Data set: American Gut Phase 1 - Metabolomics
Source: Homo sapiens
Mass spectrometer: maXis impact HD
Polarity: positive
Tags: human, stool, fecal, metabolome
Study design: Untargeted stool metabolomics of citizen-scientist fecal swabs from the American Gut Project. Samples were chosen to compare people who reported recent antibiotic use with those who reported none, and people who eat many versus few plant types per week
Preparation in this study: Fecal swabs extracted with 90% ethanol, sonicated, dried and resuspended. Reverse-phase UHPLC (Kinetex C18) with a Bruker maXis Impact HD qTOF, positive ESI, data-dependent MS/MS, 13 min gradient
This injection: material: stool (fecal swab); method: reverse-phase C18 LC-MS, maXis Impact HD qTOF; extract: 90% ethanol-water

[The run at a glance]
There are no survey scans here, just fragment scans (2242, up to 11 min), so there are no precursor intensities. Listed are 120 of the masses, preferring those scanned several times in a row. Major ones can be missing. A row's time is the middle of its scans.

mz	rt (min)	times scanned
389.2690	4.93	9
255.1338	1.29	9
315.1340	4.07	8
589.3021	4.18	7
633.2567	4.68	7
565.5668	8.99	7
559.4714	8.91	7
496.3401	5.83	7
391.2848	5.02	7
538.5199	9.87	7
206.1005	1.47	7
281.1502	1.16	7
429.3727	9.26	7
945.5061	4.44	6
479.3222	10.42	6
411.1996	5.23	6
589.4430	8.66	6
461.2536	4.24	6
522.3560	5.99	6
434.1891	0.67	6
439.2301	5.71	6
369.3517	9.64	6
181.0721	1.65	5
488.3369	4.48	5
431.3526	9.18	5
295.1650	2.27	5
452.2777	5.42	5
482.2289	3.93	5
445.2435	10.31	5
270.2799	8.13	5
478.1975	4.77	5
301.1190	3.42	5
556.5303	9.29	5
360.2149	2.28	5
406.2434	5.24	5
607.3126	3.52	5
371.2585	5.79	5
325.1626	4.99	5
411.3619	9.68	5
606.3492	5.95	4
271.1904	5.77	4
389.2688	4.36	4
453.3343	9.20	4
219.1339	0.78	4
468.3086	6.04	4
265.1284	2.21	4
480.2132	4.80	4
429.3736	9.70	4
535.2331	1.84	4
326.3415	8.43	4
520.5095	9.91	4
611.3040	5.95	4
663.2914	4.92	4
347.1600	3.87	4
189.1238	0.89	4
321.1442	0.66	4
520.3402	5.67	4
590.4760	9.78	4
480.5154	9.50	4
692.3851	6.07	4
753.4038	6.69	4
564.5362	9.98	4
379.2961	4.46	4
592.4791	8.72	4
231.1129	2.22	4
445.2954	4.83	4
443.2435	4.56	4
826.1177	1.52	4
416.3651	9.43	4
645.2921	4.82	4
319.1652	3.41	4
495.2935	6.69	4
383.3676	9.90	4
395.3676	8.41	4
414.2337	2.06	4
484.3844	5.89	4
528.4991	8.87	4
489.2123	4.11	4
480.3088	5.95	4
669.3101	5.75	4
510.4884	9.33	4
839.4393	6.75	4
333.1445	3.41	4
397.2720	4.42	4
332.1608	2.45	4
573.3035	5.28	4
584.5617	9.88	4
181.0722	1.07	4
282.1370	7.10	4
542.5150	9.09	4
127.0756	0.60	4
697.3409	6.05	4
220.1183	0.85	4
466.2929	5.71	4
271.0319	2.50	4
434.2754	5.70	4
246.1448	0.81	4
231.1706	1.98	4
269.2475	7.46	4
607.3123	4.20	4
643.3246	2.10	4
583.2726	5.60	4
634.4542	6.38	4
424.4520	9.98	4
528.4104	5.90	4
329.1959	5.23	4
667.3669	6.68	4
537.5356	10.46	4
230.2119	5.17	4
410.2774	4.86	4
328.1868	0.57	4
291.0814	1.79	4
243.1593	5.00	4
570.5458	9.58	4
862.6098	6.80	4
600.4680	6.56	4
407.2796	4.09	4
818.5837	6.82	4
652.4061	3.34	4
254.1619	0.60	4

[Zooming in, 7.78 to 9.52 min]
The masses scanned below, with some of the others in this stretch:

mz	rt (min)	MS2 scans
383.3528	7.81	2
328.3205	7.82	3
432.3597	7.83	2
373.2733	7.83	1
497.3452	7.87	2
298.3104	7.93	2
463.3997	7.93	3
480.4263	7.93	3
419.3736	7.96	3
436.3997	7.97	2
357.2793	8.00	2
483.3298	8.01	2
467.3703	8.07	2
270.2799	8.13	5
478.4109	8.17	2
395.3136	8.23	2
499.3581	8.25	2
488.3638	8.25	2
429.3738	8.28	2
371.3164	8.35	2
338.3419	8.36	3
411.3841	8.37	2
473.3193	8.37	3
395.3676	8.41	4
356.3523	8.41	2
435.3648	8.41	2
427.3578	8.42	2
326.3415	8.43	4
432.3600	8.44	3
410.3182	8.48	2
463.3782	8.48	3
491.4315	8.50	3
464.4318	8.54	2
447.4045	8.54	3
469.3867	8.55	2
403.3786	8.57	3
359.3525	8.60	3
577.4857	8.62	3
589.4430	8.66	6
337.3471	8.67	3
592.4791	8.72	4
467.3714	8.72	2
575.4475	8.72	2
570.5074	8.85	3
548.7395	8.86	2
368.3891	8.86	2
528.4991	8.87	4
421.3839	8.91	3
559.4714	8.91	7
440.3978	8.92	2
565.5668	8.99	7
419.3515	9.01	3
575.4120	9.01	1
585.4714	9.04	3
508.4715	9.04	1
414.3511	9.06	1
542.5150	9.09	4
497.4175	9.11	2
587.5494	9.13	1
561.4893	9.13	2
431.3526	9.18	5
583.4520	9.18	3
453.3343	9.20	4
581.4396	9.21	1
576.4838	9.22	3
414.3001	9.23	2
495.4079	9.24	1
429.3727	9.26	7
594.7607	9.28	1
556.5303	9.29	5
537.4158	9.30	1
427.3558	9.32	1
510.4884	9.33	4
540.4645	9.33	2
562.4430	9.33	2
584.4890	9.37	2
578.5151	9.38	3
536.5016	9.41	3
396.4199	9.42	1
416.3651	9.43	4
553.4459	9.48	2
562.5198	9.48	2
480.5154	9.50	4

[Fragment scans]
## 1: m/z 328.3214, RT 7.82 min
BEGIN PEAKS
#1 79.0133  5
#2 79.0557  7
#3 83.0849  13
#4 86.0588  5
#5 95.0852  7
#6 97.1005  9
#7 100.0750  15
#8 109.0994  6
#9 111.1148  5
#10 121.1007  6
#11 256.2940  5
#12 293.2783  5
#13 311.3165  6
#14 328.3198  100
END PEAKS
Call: By mass alone: 95.0852 C7H11+.

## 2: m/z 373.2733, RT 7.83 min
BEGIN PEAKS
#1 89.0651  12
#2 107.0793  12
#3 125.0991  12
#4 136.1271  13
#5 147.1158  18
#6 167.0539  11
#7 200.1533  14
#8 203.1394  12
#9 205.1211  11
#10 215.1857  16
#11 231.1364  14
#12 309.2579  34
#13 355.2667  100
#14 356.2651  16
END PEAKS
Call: Ion formula C24H37O3+; adduct and structure open.

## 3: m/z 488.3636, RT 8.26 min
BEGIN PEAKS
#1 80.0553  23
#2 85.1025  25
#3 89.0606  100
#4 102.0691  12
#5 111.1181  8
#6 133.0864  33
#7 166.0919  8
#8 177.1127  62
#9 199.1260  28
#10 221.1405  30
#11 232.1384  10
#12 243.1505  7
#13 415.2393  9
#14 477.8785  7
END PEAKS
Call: By mass alone: 133.0864 C6H13O3+. Possible markers: 133.0864 (polyethylene glycol unit).

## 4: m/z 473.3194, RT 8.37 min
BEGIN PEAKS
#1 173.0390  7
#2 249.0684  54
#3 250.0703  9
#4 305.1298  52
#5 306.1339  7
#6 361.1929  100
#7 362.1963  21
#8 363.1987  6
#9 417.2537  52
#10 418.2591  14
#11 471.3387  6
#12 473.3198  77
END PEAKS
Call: Ion C29H46O3P+, likely [M+H]+ of C29H45O3P; structure open. Likely class: Benzene and substituted derivatives.
Ranked candidates for C29H45O3P [M+H]+:
CC(C)(C)c1ccc(OP(C)(=O)Oc2ccc(C(C)(C)C)cc2C(C)(C)C)c(C(C)(C)C)c1 0.25
bis(2,4-ditert-butylphenyl) methyl phosphite, COP(Oc1ccc(C(C)(C)C)cc1C(C)(C)C)Oc1ccc(C(C)(C)C)cc1C(C)(C)C 0.14
Cc1cc(C(C)(C)C)c(OP(O)Oc2ccc(C(C)(C)C)cc2C(C)(C)C)c(C(C)(C)C)c1 0.11
other 0.50
Peaks:
249.0684 = C13H14O3P+
305.1298 = C17H22O3P+
361.1929 = C21H30O3P+
473.3198 = C29H46O3P+ (precursor)

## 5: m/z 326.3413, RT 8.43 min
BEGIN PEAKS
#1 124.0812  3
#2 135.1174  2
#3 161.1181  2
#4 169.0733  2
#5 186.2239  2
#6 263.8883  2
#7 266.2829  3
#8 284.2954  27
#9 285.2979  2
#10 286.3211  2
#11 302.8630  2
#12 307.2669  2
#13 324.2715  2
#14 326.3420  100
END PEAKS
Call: Ion formula C21H44NO+; adduct and structure open.
Ranked candidates for C21H43NO [M+H]+:
N-propyloctadecanamide, CCCCCCCCCCCCCCCCCC(=O)NCCC 0.13
other 0.87
Peaks:
135.1174 = C10H15+
284.2954 = C18H38NO+ loss of C3H6
326.3420 = C21H44NO+ (precursor)

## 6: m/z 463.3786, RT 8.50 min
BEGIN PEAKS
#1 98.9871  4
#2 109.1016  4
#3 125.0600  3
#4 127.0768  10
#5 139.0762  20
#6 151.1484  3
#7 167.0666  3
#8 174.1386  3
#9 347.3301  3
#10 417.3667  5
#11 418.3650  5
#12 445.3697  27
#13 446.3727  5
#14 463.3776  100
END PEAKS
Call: Ion formula C29H51O4+; adduct and structure open.
Peaks:
109.1016 = C8H13+
125.0600 = C7H9O2+
139.0762 = C8H11O2+
151.1484 = C11H19+
445.3697 = C29H49O3+ loss of H2O
463.3776 = C29H51O4+ (precursor)

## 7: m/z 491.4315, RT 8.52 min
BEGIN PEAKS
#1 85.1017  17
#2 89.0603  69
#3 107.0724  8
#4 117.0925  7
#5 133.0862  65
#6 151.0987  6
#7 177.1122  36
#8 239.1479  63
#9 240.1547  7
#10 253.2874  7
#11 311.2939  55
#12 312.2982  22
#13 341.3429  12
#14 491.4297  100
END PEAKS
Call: Ion C28H59O6+, likely [M+H]+ of C28H58O6; structure open. Likely class: Organooxygen compounds.
Ranked candidates for C28H58O6 [M+H]+:
2-[2-[2-[2-(2-octadecoxyethoxy)ethoxy]ethoxy]ethoxy]ethanol, CCCCCCCCCCCCCCCCCCOCCOCCOCCOCCOCCO 0.46
other 0.54
Peaks:
85.1017 = C6H13+
341.3429 = C22H45O2+
491.4297 = C28H59O6+ (precursor)

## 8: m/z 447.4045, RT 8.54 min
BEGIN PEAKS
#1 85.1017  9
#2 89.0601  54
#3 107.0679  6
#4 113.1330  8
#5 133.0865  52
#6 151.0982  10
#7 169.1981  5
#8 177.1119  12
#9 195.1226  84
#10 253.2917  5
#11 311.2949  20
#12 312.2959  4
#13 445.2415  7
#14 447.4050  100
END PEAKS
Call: Ion C26H55O5+, likely [M+H]+ of C26H54O5; structure open.
Ranked candidates for C26H54O5 [M+H]+:
2-[2-[2-(2-octadecoxyethoxy)ethoxy]ethoxy]ethanol, CCCCCCCCCCCCCCCCCCOCCOCCOCCOCCO 0.49
other 0.51
Peaks:
85.1017 = C6H13+
113.1330 = C8H17+
195.1226 = C8H19O5+
447.4050 = C26H55O5+ (precursor)

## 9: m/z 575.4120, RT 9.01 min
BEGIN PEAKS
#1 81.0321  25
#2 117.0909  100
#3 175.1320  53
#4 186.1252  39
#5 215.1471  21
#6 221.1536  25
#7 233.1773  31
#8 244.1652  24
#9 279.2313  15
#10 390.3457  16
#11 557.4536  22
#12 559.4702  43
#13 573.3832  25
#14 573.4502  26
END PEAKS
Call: By mass alone: 117.0909 C6H13O2+.

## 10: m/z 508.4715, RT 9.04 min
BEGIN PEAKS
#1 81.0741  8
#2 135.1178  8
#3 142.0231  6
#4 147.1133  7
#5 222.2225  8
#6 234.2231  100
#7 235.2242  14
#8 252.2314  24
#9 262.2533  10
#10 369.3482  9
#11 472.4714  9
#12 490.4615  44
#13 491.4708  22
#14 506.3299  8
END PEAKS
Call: Ion C32H62NO3+, likely [M+H]+ of C32H61NO3; structure open.
Peaks:
135.1178 = C10H15+
222.2225 = C15H28N+
234.2231 = C16H28N+
262.2533 = C18H32N+
490.4615 = C32H60NO2+ loss of H2O

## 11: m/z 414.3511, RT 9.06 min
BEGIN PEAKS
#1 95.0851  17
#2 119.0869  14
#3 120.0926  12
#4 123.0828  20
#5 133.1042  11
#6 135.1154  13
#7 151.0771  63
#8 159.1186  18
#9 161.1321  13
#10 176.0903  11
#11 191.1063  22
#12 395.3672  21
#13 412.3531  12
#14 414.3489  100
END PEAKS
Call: By mass alone: 95.0851 C7H11+.

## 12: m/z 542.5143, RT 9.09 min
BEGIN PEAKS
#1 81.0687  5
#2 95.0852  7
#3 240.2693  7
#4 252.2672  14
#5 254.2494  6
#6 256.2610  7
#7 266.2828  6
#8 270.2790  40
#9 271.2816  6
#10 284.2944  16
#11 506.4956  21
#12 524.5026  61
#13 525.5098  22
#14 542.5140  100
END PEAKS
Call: Ion formula C33H68NO4+; adduct and structure open.

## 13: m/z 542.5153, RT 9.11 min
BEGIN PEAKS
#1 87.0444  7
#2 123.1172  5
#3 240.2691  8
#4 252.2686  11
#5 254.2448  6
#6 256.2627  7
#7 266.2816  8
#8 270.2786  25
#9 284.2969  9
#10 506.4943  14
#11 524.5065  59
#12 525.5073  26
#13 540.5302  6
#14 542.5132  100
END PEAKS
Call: Ion C33H68NO4+, likely [M+H]+ of C33H67NO4; structure open. Likely class: Sphingolipids.
Peaks:
87.0444 = C4H7O2+
123.1172 = C9H15+
240.2691 = C16H34N+
252.2686 = C17H34N+
506.4943 = C33H64NO2+ loss of 2 H2O
524.5065 = C33H66NO3+ loss of H2O
542.5132 = C33H68NO4+ (precursor)

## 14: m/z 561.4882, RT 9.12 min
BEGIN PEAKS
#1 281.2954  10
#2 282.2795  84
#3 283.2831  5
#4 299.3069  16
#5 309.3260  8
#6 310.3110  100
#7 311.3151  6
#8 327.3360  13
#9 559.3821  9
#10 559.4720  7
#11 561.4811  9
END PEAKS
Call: Tentative composition C36H65O4+. A better scan would help confirm this. Some main peaks are unassigned, so the spectrum may be mixed.

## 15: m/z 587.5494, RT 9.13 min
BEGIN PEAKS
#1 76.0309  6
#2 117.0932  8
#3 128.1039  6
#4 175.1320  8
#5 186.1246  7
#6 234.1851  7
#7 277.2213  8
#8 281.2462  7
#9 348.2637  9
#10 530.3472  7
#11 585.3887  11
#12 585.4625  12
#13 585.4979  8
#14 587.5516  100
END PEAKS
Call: Tentative composition C36H72N2NaO2+. Another ion of the same compound would help confirm this.

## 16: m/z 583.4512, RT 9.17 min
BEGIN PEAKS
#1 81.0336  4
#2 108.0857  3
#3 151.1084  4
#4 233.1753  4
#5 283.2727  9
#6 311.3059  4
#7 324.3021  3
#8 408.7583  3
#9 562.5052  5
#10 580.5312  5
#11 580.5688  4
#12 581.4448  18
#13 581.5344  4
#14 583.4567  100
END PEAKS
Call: By mass alone: 151.1084 C5H15N2O3+, 81.0336 C5H5O+.

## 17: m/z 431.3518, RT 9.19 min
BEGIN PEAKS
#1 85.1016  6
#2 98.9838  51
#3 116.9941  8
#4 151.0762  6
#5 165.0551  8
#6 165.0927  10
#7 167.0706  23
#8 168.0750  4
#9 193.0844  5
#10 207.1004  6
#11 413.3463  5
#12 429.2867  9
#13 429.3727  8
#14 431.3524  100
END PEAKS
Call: Tentative composition C28H47O3+. A better scan would help confirm this.

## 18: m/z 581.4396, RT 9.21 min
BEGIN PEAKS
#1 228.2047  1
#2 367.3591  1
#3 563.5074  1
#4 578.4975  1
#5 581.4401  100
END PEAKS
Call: Tentative composition C32H62NaO7+. Another ion of the same compound would help confirm this.

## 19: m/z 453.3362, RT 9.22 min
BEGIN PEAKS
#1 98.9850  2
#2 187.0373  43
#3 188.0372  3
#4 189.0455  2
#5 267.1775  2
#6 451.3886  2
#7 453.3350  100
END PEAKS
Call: Ion formula C30H45O3+; adduct and structure open. A better scan would help confirm this.

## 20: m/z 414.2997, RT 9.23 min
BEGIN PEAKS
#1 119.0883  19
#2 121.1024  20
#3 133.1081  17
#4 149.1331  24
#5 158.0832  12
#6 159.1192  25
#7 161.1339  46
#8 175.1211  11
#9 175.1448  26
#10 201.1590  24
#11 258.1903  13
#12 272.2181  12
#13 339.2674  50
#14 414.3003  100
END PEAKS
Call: Ion formula C26H40NO3+; adduct and structure open.

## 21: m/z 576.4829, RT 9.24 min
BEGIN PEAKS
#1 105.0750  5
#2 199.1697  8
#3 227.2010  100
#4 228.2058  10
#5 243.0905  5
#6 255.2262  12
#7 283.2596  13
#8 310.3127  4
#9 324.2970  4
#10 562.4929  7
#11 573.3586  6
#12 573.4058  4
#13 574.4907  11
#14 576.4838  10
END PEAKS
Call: Ion C32H66NO7+, likely [M+NH4]+ of C32H62O7; structure open. A better scan would help confirm this.
Ranked candidates for C32H62O7 [M+NH4]+:
CCCCCCCCCCCC(=O)OCCOCCOCCOCCOC(=O)CCCCCCCCCCC 0.24
other 0.76
Peaks:
199.1697 = C12H23O2+
227.2010 = C14H27O2+
576.4838 = C32H66NO7+ (precursor)

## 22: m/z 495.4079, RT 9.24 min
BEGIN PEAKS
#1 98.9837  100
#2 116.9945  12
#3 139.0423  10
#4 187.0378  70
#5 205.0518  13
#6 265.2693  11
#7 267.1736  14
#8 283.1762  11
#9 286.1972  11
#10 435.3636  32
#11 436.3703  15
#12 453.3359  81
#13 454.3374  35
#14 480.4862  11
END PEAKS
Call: Unknown.

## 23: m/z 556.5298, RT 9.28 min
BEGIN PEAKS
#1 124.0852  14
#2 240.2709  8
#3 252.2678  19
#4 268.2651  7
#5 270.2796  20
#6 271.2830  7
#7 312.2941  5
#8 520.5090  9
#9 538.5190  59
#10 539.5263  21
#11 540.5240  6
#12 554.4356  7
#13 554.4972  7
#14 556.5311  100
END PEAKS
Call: Probably Cer 34:0;O3, C34H69NO4, as [M+H]+. A better scan would help confirm this.
Peaks:
268.2651 = C17H34NO+
270.2796 = C17H36NO+
520.5090 = C34H66NO2+ loss of 2 H2O
538.5190 = C34H68NO3+ loss of H2O
556.5311 = C34H70NO4+ (precursor)

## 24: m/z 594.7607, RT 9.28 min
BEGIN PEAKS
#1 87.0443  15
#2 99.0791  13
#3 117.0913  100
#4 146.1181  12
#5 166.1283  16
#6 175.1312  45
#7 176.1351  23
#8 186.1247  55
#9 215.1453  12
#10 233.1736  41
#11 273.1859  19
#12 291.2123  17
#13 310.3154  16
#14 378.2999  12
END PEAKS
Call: By mass alone: 146.1181 C7H16NO2+, 117.0913 C6H13O2+, 87.0443 C4H7O2+.

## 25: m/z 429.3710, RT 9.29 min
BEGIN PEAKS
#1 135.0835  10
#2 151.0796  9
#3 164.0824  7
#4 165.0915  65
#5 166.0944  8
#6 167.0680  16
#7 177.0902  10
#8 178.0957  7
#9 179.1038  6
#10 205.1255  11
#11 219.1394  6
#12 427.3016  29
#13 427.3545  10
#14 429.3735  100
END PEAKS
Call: Ion formula C29H49O2+; adduct and structure open. A better scan would help confirm this.

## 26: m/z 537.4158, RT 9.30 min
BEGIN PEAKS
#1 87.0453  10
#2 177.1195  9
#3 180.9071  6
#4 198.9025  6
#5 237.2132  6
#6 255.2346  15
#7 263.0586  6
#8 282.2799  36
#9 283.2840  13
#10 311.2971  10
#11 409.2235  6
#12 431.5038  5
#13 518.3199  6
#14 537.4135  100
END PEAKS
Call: No annotation.

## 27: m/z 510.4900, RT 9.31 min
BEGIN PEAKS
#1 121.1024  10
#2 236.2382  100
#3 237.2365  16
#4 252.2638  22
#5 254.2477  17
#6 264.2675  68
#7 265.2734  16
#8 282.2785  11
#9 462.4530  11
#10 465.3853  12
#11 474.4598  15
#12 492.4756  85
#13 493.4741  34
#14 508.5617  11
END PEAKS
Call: Cer 32:1;O2, C32H63NO3, [M+H]+; ceramide by its class-specific fragments.
Peaks:
121.1024 = C9H13+
236.2382 = C16H30N+
254.2477 = C16H32NO+

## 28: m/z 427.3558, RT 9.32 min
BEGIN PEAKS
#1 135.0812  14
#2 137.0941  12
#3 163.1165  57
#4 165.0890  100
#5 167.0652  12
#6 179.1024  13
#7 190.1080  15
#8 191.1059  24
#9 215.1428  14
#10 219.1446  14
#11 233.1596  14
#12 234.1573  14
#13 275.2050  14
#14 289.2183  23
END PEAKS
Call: Ion formula C29H47O2+; adduct and structure open. A better scan would help confirm this. Some main peaks are unassigned, so the spectrum may be mixed.

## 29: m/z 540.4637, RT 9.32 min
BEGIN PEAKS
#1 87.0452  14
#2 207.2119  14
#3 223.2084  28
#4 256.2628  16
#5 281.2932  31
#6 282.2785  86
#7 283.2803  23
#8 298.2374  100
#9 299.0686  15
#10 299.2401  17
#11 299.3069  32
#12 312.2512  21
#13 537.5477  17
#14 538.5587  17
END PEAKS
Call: Ion formula C32H62NO5+; adduct and structure open. A better scan would help confirm this.

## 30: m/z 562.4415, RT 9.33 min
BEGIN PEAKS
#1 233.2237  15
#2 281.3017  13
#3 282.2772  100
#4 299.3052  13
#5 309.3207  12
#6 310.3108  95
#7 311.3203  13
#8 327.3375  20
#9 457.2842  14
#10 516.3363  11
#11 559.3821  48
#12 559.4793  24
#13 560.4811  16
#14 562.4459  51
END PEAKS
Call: Tentative composition C32H61NNaO5+. Another ion of the same compound would help confirm this.

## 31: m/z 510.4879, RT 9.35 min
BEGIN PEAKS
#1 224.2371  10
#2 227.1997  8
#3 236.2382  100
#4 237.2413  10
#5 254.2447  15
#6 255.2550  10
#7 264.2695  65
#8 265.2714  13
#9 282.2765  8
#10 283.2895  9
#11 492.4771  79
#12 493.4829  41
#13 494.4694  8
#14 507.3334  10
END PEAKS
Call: Ion C32H64NO3+, likely [M+H]+ of C32H63NO3; structure open. A better scan would help confirm this.
Peaks:
224.2371 = C15H30N+
236.2382 = C16H30N+
264.2695 = C18H34N+
492.4771 = C32H62NO2+ loss of H2O

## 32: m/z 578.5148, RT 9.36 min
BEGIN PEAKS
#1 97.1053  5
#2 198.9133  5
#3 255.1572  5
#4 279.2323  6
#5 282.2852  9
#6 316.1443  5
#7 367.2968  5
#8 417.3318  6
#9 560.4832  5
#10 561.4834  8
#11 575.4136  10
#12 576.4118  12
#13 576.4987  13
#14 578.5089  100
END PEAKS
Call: Unassigned.

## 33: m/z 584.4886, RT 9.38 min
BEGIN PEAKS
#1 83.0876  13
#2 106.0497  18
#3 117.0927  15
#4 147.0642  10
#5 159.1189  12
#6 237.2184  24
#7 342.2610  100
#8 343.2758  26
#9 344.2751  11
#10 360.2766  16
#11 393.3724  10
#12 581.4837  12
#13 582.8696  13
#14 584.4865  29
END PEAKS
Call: Tentative composition C34H66NO6+.

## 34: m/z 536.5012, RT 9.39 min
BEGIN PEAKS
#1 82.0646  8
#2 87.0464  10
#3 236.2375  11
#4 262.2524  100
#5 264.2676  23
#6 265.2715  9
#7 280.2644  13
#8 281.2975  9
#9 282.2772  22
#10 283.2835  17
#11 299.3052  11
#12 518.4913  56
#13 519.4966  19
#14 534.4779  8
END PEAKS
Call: Ion formula C34H66NO3+; adduct and structure open. A better scan would help confirm this.

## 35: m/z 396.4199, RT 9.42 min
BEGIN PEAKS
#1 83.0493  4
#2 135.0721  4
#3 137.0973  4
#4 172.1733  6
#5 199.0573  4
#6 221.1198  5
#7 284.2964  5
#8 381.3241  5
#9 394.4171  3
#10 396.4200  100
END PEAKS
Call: Tentative composition C26H54NO+.

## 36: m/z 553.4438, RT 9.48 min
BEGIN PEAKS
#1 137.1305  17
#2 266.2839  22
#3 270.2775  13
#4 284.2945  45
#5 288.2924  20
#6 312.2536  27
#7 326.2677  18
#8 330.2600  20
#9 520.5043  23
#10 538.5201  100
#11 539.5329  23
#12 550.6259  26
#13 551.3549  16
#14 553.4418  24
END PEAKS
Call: No confident match or formula.

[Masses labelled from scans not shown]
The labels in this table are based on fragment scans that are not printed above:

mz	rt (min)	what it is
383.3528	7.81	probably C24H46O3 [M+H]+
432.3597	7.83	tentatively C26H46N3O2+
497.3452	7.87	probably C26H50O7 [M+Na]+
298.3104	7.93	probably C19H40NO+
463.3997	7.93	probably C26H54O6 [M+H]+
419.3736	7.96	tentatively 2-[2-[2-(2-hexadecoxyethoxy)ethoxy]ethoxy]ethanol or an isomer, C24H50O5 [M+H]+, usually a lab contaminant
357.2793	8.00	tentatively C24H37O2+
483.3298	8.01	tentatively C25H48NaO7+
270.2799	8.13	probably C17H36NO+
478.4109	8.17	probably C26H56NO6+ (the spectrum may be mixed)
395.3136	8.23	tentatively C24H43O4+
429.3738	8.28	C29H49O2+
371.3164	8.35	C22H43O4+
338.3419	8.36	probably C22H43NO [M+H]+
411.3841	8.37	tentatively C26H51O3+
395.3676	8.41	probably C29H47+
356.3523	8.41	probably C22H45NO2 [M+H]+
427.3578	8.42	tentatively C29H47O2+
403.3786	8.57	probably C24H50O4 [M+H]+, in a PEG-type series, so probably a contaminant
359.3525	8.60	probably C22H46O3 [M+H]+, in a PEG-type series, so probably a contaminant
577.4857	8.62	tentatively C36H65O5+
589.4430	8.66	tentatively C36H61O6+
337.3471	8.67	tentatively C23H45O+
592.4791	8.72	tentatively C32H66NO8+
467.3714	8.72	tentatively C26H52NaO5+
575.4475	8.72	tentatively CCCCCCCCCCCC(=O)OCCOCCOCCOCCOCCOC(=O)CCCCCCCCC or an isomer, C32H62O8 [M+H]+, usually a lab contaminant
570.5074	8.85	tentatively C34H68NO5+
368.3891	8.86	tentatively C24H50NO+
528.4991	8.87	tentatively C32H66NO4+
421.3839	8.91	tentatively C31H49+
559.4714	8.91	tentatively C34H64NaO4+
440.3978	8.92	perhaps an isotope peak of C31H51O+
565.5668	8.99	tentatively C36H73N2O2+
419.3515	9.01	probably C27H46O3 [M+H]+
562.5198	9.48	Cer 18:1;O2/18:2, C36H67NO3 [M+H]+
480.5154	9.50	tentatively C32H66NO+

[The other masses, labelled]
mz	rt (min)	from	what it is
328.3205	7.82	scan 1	unknown
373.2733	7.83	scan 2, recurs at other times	probably C24H37O3+ (perhaps background, or a peak's tail)
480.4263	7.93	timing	probably [M+NH4]+ of the molecule that gives 463.3997 (C26H54O6)
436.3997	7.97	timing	probably [M+NH4]+ of the molecule that gives 419.3736 (C24H50O5), usually a lab contaminant
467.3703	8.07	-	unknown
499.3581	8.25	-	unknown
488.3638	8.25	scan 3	unknown
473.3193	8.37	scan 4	probably C29H45O3P [M+H]+
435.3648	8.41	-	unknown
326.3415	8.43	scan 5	C21H44NO+
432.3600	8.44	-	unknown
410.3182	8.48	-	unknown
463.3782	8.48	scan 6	C29H51O4+
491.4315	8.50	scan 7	probably C28H58O6 [M+H]+, in a PEG-type series, so probably a contaminant
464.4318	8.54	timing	probably [M+NH4]+ of the molecule that gives 447.4045 (C26H54O5), in a PEG-type series, so probably a contaminant
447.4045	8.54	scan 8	probably C26H54O5 [M+H]+, in a PEG-type series, so probably a contaminant
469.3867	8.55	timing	probably [M+Na]+ of the molecule that gives 447.4045 (C26H54O5), in a PEG-type series, so probably a contaminant
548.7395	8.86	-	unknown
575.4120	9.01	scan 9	unknown
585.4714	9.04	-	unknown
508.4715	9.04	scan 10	probably C32H61NO3 [M+H]+
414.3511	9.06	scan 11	unknown
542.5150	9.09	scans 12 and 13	probably C33H67NO4 [M+H]+
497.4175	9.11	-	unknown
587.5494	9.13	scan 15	tentatively C36H72N2NaO2+
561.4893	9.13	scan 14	tentatively C36H65O4+ (the spectrum may be mixed)
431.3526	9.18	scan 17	tentatively C28H47O3+
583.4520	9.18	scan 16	unknown
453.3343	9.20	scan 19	probably C30H45O3+
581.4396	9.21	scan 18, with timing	probably [M+Na]+ of the molecule that gives 576.4838 (C32H62O7)
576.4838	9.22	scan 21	probably C32H62O7 [M+NH4]+
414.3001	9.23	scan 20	probably C26H40NO3+
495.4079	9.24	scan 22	unknown
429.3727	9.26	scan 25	probably C29H49O2+
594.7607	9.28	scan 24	unknown
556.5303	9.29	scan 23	likely Cer 34:0;O3, C34H69NO4 [M+H]+
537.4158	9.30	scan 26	unknown
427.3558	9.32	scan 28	probably C29H47O2+ (the spectrum may be mixed)
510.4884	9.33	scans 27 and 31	Cer 32:1;O2, C32H63NO3 [M+H]+
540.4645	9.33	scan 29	probably C32H62NO5+
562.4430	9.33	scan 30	tentatively C32H61NNaO5+
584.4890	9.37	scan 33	tentatively C34H66NO6+
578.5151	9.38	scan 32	unknown
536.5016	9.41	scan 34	probably C34H66NO3+
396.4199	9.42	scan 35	tentatively C26H54NO+
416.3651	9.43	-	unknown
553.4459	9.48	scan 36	unknown

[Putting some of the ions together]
- At 7.93 min, 2 masses probably come from one molecule, C26H54O6: 463.3997 [M+H]+ and 480.4263 [M+NH4]+.
- At 7.96 min, 2 masses probably come from one molecule, tentatively 2-[2-[2-(2-hexadecoxyethoxy)ethoxy]ethoxy]ethanol or an isomer (C24H50O5), usually a lab contaminant: 419.3736 [M+H]+ and 436.3997 [M+NH4]+.
- At 8.54 min, 3 masses probably come from one molecule, C26H54O5, in a PEG-type series, so probably a contaminant: 447.4045 [M+H]+, 469.3867 [M+Na]+ and 464.4318 [M+NH4]+.
- At 9.22 min, 2 masses probably come from one molecule, C32H62O7: 576.4838 [M+NH4]+ and 581.4396 [M+Na]+.